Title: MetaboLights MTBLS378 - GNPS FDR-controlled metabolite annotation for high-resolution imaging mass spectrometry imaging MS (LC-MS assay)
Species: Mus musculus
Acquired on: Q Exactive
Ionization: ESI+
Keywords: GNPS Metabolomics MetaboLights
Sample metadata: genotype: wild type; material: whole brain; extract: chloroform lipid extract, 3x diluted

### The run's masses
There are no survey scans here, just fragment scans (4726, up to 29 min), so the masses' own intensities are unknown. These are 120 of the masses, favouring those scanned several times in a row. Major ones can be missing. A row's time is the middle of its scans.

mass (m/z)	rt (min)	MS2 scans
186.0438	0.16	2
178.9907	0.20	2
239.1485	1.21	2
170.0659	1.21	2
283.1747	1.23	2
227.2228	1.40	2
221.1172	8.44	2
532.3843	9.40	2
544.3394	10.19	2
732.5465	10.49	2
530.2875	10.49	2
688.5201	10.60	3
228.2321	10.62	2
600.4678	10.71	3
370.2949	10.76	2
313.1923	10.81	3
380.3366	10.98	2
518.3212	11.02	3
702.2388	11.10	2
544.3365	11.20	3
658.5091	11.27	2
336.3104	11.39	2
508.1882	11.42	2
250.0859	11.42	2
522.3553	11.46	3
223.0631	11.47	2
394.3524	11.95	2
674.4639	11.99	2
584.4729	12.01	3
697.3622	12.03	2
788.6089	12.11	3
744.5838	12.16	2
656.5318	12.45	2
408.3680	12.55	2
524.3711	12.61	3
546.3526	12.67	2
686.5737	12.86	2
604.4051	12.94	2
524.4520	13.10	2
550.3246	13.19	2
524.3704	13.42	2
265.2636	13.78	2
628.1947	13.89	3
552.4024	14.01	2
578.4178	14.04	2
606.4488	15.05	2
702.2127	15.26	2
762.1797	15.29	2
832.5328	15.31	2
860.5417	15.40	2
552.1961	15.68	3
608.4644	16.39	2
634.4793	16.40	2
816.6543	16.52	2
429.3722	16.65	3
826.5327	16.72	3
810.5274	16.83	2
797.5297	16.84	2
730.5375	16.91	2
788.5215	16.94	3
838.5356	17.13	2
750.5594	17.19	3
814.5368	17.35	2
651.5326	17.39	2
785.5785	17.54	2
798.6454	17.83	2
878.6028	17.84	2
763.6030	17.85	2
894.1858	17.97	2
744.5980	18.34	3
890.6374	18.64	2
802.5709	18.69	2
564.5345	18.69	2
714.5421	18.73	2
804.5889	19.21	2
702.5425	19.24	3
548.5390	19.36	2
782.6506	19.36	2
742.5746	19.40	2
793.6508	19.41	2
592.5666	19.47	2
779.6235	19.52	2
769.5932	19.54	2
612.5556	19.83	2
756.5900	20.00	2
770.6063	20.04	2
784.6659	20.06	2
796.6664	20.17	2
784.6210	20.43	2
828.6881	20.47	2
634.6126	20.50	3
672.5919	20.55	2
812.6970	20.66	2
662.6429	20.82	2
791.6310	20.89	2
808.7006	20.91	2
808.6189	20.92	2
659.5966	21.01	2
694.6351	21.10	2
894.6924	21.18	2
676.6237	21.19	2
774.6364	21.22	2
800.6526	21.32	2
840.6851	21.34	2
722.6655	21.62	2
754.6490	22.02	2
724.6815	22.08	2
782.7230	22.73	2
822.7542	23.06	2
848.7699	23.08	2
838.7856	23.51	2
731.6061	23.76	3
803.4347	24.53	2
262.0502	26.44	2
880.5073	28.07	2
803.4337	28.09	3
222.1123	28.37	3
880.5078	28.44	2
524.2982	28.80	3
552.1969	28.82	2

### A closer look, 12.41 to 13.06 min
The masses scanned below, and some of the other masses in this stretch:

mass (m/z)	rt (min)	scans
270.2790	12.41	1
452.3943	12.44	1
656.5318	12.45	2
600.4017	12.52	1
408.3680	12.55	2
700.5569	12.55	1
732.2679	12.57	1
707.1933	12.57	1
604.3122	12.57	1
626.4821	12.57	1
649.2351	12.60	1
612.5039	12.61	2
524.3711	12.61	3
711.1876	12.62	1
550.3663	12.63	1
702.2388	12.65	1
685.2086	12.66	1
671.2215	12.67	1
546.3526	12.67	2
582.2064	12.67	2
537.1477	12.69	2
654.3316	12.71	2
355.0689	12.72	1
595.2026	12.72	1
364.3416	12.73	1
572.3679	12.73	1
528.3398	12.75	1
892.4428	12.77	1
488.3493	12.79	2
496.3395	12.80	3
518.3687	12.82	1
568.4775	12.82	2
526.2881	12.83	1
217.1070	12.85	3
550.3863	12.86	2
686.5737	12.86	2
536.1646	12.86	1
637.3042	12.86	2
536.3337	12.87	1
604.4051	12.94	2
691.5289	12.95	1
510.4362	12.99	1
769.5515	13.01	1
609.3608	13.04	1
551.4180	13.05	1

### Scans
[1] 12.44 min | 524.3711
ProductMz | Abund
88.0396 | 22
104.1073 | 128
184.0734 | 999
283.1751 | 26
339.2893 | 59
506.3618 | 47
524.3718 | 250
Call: Fragments are those of a lysophosphatidylcholine. Mass fits LPC 18:0, C26H54NO7P, as [M+H]+.
Peak assignments: 104.1073 = C5H14NO+; 339.2893 = C21H39O3+; 506.3618 = C26H53NO6P+ loss of H2O; 524.3718 = C26H55NO7P+ (precursor)

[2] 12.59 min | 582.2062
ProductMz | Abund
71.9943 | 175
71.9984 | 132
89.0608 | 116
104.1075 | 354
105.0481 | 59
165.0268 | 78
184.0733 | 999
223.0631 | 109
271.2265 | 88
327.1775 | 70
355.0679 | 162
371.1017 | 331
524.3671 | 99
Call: Likely siloxane background ion. This scan alone may not settle the call.

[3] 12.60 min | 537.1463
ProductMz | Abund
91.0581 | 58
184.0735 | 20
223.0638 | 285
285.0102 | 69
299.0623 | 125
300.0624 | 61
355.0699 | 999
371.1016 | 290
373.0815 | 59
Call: Likely siloxane background ion.

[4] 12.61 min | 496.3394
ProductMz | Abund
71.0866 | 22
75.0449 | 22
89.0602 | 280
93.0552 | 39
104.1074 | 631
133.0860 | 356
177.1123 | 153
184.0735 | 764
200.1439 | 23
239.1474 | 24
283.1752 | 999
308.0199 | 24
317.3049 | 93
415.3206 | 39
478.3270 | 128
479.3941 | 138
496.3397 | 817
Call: Fragments are those of a lysophosphatidylcholine. Mass fits LPC 16:0, C24H50NO7P, as [M+H]+.
Peak assignments: 104.1074 = C5H14NO+; 317.3049 = C19H41O3+; 496.3397 = C24H51NO7P+ (precursor)

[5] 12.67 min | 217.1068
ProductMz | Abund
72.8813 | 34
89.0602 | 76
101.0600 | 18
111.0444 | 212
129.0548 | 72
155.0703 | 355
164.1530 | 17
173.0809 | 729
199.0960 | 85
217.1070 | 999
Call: Tentatively Lactone G (AA-DEG), O=C1CCCCC(=O)OCCOCCO1 (C10H16O5, [M+H]+). This scan alone may not settle the call.
Candidates for C10H16O5 [M+H]+, with the chance of each: 0.58 Lactone G (AA-DEG), O=C1CCCCC(=O)OCCOCCO1; 0.42 not listed
Peak assignments: 89.0602 = C4H9O2+; 111.0444 = C6H7O2+; 129.0548 = C6H9O3+ loss of C4H8O2; 155.0703 = C8H11O3+ loss of C2H6O2; 173.0809 = C8H13O4+ loss of C2H4O; 199.0960 = C10H15O4+ loss of H2O; 217.1070 = C10H17O5+ (precursor)

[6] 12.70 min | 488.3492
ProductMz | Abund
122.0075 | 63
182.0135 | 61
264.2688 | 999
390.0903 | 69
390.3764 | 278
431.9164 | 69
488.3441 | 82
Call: A weak lead: CerP 26:1;O2, C26H52NO6P, [M+H-H2O]+.
Peak assignments: 264.2688 = C18H34N+; 488.3441 = C26H51NO5P+ (precursor)

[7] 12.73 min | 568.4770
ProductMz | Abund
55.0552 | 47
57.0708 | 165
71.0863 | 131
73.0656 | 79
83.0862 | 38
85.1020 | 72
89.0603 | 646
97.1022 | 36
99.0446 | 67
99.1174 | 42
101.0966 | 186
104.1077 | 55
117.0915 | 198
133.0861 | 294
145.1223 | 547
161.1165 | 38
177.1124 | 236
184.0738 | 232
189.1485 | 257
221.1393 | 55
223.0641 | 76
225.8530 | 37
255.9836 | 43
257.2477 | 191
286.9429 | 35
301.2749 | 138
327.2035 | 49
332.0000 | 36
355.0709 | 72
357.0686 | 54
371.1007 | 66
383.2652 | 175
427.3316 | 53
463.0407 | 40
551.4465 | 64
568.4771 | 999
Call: Precursor ion composition C30H66NO8+; no structure assigned.
Peak assignments: 55.0552 = C4H7+; 57.0708 = C4H9+; 71.0863 = C5H11+; 73.0656 = C4H9O+; 83.0862 = C6H11+; 85.1020 = C6H13+; 97.1022 = C7H13+; 99.0446 = C5H7O2+; 99.1174 = C7H15+; 101.0966 = C6H13O+; 104.1077 = C5H14NO+; 117.0915 = C6H13O2+; 145.1223 = C8H17O2+; 161.1165 = C8H17O3+; 189.1485 = C10H21O3+; 257.2477 = C16H33O2+; 301.2749 = C18H37O3+; 383.2652 = C18H39O8+; 568.4771 = C30H66NO8+ (precursor)

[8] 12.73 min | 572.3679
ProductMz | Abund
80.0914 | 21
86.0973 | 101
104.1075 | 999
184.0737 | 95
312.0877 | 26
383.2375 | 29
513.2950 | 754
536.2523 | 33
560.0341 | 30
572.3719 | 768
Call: Ion C28H56NNaO7P+, likely [M+Na]+ of C28H56NO7P; structure open. Likely class: Glycerophospholipids.
Peak assignments: 86.0973 = C5H12N+; 104.1075 = C5H14NO+; 513.2950 = C25H47NaO7P+ loss of C3H9N; 572.3719 = C28H56NNaO7P+ (precursor)

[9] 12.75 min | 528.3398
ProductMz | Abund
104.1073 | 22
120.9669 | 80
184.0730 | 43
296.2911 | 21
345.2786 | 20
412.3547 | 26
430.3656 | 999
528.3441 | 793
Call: [M+Na]+ of CerP 26:1;O2, C26H52NO6P.
Peak assignments: 430.3656 = C26H49NNaO2+ loss of H3PO4; 528.3441 = C26H52NNaO6P+ (precursor)

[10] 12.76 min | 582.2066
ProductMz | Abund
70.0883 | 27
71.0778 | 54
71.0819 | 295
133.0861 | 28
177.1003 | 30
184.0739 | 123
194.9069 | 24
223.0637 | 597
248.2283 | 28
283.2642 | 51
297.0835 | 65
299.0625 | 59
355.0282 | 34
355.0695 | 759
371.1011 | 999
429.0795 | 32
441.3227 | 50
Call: Likely siloxane background ion.

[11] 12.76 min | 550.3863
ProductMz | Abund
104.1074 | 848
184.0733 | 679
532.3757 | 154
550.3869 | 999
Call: Fragments are those of a lysophosphatidylcholine. Mass fits LPC 20:1, C28H56NO7P, as [M+H]+.
Peak assignments: 104.1074 = C5H14NO+; 532.3757 = C28H55NO6P+ loss of H2O; 550.3869 = C28H57NO7P+ (precursor)

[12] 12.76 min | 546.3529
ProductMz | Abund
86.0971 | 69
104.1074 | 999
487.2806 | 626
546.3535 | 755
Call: This mass peaks at the same time as that of scan 1, and the two masses fit one molecule, C26H54NO7P, as [M+H]+ there and [M+Na]+ here. A weak lead: LPC 18:0, C26H54NO7P, [M+Na]+.
Peak assignments: 86.0971 = C5H12N+; 104.1074 = C5H14NO+; 487.2806 = C23H45NaO7P+ loss of C3H9N; 546.3535 = C26H54NNaO7P+ (precursor)

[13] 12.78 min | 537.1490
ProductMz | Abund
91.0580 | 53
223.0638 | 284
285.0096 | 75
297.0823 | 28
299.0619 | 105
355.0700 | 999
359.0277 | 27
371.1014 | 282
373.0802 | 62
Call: Likely siloxane background ion.

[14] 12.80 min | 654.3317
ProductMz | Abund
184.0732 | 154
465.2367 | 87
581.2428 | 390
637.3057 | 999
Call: Ion C33H54NO8P2+, likely [M+NH4]+ of C33H50O8P2; structure open. This scan alone may not settle the call.
Candidates for C33H50O8P2 [M+NH4]+, with the chance of each: 0.32 CC(C)(C)c1ccc(OP2(=O)OCC3(CO2)COP(=O)(Oc2ccc(C(C)(C)C)cc2C(C)(C)C)OC3)c(C(C)(C)C)c1; 0.04 CC(C)(C)c1cccc(C(C)(C)C)c1OP1(=O)OCC2(CO1)COP(=O)(Oc1c(C(C)(C)C)cccc1C(C)(C)C)OC2 (in silico); 0.64 not listed
Peak assignments: 581.2428 = C29H43O8P2+ loss of C4H11N; 637.3057 = C33H51O8P2+ loss of NH3

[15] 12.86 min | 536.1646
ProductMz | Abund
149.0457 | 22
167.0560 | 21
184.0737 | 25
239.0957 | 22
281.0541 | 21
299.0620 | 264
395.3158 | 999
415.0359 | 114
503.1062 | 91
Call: Likely siloxane background ion.

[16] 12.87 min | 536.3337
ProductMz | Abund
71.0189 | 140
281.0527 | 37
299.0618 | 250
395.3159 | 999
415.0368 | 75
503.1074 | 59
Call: Best ion formula, uncertain: C26H51NO8P+. This scan alone may not settle the call.
Peak assignments: 395.3159 = C24H43O4+

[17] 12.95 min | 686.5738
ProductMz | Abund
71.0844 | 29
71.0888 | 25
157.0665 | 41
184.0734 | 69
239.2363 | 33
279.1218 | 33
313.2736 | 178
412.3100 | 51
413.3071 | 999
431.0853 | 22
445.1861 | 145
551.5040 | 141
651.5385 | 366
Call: diacylglycerol; DG 16:0_24:6; C43H72O5; [M+NH4]+.
Peak assignments: 313.2736 = C19H37O3+; 551.5040 = C35H67O4+

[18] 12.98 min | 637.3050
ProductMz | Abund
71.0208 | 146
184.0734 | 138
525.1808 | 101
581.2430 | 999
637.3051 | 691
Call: Best ion formula, uncertain: C33H51O8P2+. Another ion of the same compound would help confirm this.
Peak assignments: 525.1808 = C25H35O8P2+; 581.2430 = C29H43O8P2+ loss of C4H8; 637.3051 = C33H51O8P2+ (precursor)

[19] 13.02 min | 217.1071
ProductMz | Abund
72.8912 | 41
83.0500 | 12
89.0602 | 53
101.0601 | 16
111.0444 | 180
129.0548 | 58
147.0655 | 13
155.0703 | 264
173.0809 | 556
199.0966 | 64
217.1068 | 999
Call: Tentatively Lactone G (AA-DEG), O=C1CCCCC(=O)OCCOCCO1 (C10H16O5, [M+H]+). This scan alone may not settle the call.
Candidates for C10H16O5 [M+H]+, with the chance of each: 0.58 Lactone G (AA-DEG), O=C1CCCCC(=O)OCCOCCO1; 0.42 not listed
Peak assignments: 89.0602 = C4H9O2+; 111.0444 = C6H7O2+; 129.0548 = C6H9O3+ loss of C4H8O2; 155.0703 = C8H11O3+ loss of C2H6O2; 173.0809 = C8H13O4+ loss of C2H4O; 199.0966 = C10H15O4+ loss of H2O; 217.1068 = C10H17O5+ (precursor)

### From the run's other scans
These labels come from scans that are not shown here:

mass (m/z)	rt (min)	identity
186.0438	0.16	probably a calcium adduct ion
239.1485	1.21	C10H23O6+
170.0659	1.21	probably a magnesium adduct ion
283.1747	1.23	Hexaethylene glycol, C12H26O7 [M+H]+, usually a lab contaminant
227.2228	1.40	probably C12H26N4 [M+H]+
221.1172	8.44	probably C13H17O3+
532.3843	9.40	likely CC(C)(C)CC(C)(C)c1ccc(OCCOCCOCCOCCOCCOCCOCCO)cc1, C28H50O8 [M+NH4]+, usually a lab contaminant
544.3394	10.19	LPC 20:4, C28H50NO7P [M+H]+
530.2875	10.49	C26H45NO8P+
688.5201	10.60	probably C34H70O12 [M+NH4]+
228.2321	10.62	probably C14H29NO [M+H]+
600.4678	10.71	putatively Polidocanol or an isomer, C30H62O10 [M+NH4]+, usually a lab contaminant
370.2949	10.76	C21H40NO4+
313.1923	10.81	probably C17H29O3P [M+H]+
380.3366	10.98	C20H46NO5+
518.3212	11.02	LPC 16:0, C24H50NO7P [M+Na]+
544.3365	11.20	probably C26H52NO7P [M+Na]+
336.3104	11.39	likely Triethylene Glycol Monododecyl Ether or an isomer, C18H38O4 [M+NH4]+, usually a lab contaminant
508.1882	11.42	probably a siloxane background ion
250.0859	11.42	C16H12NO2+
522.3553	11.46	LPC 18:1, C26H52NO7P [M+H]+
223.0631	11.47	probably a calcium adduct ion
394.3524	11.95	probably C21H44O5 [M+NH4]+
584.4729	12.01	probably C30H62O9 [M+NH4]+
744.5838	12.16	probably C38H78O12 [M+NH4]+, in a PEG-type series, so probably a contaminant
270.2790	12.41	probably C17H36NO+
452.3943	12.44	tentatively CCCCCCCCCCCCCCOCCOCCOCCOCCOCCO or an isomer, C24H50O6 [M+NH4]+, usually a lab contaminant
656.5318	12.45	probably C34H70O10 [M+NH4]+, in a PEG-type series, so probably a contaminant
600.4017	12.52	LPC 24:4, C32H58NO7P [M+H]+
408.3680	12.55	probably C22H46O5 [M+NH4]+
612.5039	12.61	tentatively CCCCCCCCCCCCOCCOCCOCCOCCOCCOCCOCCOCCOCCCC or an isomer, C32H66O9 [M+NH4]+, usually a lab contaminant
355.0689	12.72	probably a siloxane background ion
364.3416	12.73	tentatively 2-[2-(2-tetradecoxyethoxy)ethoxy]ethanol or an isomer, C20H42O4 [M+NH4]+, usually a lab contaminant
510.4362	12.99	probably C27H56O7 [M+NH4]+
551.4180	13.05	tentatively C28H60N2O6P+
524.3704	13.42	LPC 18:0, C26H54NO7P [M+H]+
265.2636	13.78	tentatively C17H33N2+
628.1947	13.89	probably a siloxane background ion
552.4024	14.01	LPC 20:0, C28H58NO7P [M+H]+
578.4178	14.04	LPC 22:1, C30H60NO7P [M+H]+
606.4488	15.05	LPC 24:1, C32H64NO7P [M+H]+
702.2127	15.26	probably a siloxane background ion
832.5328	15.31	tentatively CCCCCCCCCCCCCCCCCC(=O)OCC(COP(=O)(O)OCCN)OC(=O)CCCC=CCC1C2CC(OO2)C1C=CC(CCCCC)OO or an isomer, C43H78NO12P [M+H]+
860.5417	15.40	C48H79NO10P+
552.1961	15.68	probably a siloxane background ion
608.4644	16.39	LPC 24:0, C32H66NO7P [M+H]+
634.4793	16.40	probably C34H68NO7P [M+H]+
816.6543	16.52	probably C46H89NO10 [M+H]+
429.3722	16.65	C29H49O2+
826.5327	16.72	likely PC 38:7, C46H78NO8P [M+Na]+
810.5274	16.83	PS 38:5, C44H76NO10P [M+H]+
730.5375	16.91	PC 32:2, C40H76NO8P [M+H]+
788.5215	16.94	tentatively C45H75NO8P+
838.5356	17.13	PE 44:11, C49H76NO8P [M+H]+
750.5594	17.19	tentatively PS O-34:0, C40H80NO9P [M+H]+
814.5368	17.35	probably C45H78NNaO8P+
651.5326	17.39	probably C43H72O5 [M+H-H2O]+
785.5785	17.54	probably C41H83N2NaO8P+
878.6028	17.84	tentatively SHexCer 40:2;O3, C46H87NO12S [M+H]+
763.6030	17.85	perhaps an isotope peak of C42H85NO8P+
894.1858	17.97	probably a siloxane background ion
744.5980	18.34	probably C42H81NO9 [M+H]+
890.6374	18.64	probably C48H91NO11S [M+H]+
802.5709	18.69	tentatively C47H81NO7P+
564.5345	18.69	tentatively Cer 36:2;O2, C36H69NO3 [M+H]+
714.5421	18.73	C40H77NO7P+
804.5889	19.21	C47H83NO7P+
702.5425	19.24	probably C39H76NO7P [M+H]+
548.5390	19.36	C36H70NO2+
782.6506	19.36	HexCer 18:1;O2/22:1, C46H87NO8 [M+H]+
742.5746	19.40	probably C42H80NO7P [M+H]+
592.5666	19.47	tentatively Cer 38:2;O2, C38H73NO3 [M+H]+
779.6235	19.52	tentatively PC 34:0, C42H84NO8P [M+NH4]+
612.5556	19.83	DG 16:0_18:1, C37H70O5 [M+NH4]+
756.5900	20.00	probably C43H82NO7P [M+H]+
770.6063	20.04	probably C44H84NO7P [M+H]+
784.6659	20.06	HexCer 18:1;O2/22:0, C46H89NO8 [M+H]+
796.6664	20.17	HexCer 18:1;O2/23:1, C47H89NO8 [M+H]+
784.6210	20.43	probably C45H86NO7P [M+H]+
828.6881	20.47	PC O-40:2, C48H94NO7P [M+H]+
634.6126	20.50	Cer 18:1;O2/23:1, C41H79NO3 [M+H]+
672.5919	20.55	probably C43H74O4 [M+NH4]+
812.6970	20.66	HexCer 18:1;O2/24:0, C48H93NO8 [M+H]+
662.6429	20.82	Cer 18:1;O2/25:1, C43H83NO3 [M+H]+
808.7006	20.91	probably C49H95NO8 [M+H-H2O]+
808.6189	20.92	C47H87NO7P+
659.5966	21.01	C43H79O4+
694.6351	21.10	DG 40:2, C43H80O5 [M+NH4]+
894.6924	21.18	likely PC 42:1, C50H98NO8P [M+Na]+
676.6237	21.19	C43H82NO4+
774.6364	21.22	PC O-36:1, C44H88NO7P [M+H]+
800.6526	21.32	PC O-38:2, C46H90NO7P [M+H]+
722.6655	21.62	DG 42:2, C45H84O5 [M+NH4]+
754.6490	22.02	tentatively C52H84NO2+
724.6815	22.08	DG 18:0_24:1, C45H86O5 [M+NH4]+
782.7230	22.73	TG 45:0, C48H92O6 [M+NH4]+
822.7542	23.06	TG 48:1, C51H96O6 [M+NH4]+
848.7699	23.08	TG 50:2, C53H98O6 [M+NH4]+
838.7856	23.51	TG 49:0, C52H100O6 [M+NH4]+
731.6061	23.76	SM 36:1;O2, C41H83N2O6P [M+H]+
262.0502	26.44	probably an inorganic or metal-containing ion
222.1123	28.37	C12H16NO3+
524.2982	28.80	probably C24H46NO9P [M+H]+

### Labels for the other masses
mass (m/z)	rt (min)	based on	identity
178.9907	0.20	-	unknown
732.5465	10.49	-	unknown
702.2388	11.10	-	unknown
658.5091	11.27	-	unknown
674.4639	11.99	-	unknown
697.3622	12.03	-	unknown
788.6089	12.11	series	probably a PEG-type polymer or detergent, one of a series with steps of C2H4O
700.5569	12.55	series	probably a PEG-type polymer or detergent, one of a series with steps of C2H4O
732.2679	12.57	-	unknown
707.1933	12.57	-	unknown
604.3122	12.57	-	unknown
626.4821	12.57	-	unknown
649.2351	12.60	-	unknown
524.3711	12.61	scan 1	LPC 18:0, C26H54NO7P [M+H]+
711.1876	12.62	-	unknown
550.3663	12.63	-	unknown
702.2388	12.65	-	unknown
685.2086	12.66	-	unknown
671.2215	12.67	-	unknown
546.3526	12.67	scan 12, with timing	probably [M+Na]+ of the molecule that gives 524.3711 (LPC 18:0)
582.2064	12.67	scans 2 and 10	probably a siloxane background ion
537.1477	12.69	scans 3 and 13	probably a siloxane background ion
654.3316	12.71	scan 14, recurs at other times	probably C33H50O8P2 [M+NH4]+ (perhaps background, or a peak's tail)
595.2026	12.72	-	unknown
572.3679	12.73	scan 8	probably C28H56NO7P [M+Na]+
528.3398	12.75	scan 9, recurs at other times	CerP 26:1;O2, C26H52NO6P [M+Na]+ (perhaps background, or a peak's tail)
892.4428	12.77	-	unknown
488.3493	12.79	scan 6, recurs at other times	tentatively CerP 26:1;O2, C26H52NO6P [M+H-H2O]+, often an added standard (perhaps background, or a peak's tail)
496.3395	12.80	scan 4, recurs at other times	LPC 16:0, C24H50NO7P [M+H]+ (perhaps background, or a peak's tail)
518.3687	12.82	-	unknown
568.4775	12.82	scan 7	C30H66NO8+, in a PEG-type series, so probably a contaminant
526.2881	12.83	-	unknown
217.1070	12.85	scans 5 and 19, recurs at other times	tentatively Lactone G (AA-DEG), C10H16O5 [M+H]+, usually a lab contaminant (perhaps background, or a peak's tail)
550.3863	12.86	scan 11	LPC 20:1, C28H56NO7P [M+H]+
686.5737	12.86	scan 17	DG 16:0_24:6, C43H72O5 [M+NH4]+
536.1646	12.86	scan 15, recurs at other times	probably a siloxane background ion (perhaps background, or a peak's tail)
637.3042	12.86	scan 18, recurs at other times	tentatively C33H51O8P2+ (perhaps background, or a peak's tail)
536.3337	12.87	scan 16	tentatively C26H51NO8P+
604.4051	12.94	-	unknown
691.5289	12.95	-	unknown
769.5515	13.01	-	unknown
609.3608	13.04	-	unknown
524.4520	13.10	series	probably a PEG-type polymer or detergent, one of a series with steps of C2H4O
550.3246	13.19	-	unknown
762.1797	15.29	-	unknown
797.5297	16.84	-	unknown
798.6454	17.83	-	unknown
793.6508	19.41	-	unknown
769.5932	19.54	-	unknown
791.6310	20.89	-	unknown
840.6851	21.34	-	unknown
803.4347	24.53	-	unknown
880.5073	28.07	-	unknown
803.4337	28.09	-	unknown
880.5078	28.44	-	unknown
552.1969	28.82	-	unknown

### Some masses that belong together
- At 12.61 min, 2 masses probably come from one molecule, LPC 18:0 (C26H54NO7P): 524.3711 [M+H]+ and 546.3526 [M+Na]+.